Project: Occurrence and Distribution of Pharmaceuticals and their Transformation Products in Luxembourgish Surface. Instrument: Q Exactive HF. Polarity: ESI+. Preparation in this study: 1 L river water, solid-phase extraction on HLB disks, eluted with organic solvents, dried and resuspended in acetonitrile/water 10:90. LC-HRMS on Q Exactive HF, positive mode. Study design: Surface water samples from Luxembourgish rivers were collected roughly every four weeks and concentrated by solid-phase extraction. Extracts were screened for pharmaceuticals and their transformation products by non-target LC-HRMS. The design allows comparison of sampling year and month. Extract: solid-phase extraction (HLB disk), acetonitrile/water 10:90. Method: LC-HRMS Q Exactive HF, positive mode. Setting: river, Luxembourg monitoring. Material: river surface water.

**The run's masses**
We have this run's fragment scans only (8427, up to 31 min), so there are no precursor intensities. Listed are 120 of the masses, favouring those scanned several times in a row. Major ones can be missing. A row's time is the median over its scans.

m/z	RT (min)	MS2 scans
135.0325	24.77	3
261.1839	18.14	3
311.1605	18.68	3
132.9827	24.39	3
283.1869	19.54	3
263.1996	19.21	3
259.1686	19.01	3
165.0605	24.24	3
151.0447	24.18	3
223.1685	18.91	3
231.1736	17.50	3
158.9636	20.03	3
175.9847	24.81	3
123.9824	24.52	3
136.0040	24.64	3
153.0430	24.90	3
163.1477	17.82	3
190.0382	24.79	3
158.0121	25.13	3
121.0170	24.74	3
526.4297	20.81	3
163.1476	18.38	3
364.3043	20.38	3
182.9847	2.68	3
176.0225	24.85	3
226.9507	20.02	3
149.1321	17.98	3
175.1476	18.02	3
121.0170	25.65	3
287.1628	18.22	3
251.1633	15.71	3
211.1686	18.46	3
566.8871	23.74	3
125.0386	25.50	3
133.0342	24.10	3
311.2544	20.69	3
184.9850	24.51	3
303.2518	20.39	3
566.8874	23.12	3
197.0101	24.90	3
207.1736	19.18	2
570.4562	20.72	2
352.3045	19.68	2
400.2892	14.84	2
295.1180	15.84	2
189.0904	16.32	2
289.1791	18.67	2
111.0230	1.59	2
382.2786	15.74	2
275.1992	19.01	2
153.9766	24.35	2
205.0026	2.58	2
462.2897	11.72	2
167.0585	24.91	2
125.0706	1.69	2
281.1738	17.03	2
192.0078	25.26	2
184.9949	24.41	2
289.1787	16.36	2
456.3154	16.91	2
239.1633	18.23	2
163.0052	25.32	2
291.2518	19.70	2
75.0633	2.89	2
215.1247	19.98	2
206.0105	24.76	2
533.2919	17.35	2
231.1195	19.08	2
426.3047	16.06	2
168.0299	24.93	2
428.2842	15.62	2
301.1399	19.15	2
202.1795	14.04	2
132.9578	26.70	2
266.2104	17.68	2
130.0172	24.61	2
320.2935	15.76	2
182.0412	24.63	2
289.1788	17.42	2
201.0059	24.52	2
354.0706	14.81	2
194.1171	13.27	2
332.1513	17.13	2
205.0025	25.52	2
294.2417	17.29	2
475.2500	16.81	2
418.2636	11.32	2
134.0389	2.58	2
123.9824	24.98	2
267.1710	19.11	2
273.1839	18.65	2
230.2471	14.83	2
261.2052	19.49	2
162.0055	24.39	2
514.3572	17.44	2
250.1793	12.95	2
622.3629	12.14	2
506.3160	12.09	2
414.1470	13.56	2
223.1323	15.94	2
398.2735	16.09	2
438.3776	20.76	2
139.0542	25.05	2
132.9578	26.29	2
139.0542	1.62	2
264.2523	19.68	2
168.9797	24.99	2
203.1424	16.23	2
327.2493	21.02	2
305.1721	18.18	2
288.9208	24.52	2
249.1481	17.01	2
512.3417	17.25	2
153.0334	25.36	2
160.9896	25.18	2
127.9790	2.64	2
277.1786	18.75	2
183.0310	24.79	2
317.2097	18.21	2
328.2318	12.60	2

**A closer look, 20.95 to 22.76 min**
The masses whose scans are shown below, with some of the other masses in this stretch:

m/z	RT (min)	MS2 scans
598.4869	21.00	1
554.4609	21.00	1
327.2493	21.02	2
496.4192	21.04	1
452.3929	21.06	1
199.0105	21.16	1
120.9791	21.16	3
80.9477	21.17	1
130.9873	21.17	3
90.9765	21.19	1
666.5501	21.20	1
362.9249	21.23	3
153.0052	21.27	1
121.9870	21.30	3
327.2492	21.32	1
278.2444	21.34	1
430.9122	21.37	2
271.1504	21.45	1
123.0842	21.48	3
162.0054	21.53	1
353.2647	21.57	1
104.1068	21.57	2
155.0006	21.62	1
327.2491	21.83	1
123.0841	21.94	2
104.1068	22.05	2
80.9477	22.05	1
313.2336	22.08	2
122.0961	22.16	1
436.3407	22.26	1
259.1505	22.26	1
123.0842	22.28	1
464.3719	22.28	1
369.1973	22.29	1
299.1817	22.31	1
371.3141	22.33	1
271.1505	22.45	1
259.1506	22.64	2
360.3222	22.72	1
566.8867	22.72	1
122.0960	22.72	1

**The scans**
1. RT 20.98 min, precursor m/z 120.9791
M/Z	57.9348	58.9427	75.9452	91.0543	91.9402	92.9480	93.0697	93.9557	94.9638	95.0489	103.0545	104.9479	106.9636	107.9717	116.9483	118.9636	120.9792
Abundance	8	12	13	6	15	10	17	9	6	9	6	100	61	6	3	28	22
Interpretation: Likely inorganic or metal-containing ion. (p = 0.80)

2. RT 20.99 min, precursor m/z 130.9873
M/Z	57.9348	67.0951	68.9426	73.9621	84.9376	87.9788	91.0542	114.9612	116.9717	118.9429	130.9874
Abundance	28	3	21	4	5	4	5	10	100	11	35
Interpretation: Likely inorganic or metal-containing ion. (p = 0.80)

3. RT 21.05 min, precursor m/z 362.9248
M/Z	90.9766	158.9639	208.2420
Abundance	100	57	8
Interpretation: Likely salt cluster ion. (p = 0.94)

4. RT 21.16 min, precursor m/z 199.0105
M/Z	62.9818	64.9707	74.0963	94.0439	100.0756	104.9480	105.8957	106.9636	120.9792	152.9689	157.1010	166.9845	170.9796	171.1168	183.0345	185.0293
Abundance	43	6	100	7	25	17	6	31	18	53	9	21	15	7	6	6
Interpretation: Likely inorganic or metal-containing ion. (p = 0.80)

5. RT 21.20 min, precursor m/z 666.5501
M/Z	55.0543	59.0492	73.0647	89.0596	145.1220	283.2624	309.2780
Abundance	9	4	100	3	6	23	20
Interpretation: [M+NH4]+ of C36H72O9; a weak lead is CCCCCCCCCCCCCCCC(=O)OCCOCCOCCOCCOCCOCCOCCOCCCCCC or something close to it. This scan alone may not settle the call. (p = 0.51).
Peaks:
55.0543 = C4H7+
73.0647 = C4H9O+
145.1220 = C8H17O2+
283.2624 = C18H35O2+
309.2780 = C20H37O2+

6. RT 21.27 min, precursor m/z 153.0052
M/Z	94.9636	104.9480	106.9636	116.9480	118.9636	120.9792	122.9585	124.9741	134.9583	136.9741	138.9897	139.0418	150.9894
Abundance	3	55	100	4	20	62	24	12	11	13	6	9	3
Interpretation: Likely inorganic or metal-containing ion. (p = 0.80)

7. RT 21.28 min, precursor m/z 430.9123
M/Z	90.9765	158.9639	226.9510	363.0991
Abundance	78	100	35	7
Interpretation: Likely salt cluster ion. (p = 0.80)

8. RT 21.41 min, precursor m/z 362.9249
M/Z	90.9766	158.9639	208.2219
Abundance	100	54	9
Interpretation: Likely salt cluster ion. This scan alone may not settle the call. (p = 0.92)

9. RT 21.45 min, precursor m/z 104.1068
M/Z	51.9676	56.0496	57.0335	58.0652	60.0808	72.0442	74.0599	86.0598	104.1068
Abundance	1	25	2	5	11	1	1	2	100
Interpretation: Choline, C[N+](C)(C)CCO; C5H14NO, [M]+. No standard was run. (p = 0.96).
Peaks:
56.0496 = C3H6N+
57.0335 = C3H5O+
58.0652 = C3H8N+ dimethyliminium
60.0808 = C3H10N+ protonated trimethylamine
74.0599 = C3H8NO+ loss of C2H6
104.1068 = C5H14NO+ (precursor)
Candidates for C5H14NO [M]+, with the chance of each:
Choline, C[N+](C)(C)CCO (0.96)
not listed (0.04)

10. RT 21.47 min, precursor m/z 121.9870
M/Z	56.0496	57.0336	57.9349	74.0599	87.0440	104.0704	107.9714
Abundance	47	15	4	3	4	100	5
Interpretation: Likely inorganic or metal-containing ion. This scan alone may not settle the call. (p = 0.62)

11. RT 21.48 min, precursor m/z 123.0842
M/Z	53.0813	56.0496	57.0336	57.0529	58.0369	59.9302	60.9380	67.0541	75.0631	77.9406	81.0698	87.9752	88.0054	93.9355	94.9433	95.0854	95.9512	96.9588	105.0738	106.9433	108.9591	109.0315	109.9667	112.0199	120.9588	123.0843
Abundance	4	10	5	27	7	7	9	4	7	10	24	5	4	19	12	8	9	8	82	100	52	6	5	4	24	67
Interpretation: Likely inorganic or metal-containing ion. This scan alone may not settle the call. (p = 0.78)

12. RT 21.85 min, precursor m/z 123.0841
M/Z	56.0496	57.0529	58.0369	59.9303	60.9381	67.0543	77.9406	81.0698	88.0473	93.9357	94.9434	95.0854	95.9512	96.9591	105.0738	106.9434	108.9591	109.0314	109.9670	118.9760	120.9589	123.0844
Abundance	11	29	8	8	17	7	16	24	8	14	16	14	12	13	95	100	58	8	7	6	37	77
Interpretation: Likely inorganic or metal-containing ion. This scan alone may not settle the call. (p = 0.78)

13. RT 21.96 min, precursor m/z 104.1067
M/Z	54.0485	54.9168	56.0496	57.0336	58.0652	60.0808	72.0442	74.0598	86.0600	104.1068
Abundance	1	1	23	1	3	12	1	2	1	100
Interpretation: Choline, C[N+](C)(C)CCO; C5H14NO, [M]+. No standard was run. (p = 0.96).
Peaks:
56.0496 = C3H6N+
57.0336 = C3H5O+
58.0652 = C3H8N+ dimethyliminium
60.0808 = C3H10N+ protonated trimethylamine
74.0598 = C3H8NO+ loss of C2H6
104.1068 = C5H14NO+ (precursor)
Candidates for C5H14NO [M]+, with the chance of each:
Choline, C[N+](C)(C)CCO (0.96)
not listed (0.04)

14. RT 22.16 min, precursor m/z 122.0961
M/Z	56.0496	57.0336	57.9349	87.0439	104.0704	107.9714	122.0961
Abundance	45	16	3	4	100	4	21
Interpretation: The ion is C8H12N+.

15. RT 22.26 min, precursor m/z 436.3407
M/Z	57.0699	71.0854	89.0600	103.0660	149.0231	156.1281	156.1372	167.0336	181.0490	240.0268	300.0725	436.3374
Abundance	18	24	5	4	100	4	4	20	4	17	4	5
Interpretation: Likely formula C26H42O4 ([M+NH4]+, ion C26H46NO4+). (p = 0.90).
Peaks:
57.0699 = C4H9+
71.0854 = C5H11+
149.0231 = C8H5O3+
156.1372 = C9H18NO+
167.0336 = C8H7O4+
436.3374 = C26H46NO4+ (precursor)
Candidates for C26H42O4 [M+NH4]+, with the chance of each:
Dinonyl phthalate, CCCCCCCCCOC(=O)c1ccccc1C(=O)OCCCCCCCCC (0.11)
Octyl decyl phthalate, CCCCCCCCCCOC(=O)c1ccccc1C(=O)OCCCCCCCC (0.05)
1-O-heptyl 2-O-undecyl benzene-1,2-dicarboxylate, CCCCCCCCCCCOC(=O)c1ccccc1C(=O)OCCCCCCC (0.04)
bis(2-ethylheptyl) benzene-1,2-dicarboxylate, CCCCCC(CC)COC(=O)c1ccccc1C(=O)OCC(CC)CCCCC (0.03)
not listed (0.77)

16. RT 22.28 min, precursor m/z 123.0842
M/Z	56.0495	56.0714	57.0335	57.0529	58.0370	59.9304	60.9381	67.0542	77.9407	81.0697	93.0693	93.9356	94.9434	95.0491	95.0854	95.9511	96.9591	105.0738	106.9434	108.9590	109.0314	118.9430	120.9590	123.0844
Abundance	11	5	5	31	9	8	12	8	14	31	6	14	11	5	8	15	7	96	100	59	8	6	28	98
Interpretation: Likely inorganic or metal-containing ion. This scan alone may not settle the call. (p = 0.78)

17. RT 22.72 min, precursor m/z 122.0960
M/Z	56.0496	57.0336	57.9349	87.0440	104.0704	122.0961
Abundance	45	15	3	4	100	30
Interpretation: The ion is C8H12N+.

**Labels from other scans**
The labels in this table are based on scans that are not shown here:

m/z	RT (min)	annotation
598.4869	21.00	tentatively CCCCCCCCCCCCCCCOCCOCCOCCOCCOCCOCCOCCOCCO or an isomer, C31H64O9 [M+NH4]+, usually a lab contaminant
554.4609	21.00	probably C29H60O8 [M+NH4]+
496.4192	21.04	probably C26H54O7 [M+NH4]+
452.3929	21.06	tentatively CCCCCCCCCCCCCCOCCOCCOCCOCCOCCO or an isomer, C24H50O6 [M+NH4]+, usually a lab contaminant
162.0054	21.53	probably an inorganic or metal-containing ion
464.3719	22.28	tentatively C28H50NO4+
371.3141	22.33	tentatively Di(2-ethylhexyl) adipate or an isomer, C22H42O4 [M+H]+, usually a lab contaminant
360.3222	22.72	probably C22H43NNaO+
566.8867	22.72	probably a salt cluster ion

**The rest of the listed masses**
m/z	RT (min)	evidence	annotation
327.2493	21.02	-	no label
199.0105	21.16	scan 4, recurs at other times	probably an inorganic or metal-containing ion (perhaps background, or a peak's tail)
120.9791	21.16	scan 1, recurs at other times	probably an inorganic or metal-containing ion (perhaps background, or a peak's tail)
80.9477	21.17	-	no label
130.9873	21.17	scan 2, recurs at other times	probably an inorganic or metal-containing ion (perhaps background, or a peak's tail)
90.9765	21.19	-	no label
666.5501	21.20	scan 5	tentatively CCCCCCCCCCCCCCCC(=O)OCCOCCOCCOCCOCCOCCOCCOCCCCCC or an isomer, C36H72O9 [M+NH4]+, usually a lab contaminant
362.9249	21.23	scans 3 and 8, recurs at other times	probably a salt cluster ion (perhaps background, or a peak's tail)
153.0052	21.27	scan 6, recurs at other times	probably an inorganic or metal-containing ion (perhaps background, or a peak's tail)
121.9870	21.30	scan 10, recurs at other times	probably an inorganic or metal-containing ion (perhaps background, or a peak's tail)
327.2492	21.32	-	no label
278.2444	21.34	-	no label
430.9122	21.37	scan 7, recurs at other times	probably a salt cluster ion (perhaps background, or a peak's tail)
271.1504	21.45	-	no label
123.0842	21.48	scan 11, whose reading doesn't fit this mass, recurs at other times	no label (perhaps background, or a peak's tail)
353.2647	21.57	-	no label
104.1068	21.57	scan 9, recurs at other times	Choline, C5H14NO [M]+ (perhaps background, or a peak's tail)
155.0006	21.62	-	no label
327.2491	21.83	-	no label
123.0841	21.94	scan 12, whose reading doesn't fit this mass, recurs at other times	no label (perhaps background, or a peak's tail)
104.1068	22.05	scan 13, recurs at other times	Choline, C5H14NO [M]+ (perhaps background, or a peak's tail)
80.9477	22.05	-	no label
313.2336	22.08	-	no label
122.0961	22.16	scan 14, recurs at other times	probably C8H12N+ (perhaps background, or a peak's tail)
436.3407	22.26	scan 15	probably C26H42O4 [M+NH4]+
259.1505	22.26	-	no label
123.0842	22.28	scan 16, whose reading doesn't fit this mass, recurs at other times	no label (perhaps background, or a peak's tail)
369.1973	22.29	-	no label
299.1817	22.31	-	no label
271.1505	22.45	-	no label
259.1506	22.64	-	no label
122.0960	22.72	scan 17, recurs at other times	probably C8H12N+ (perhaps background, or a peak's tail)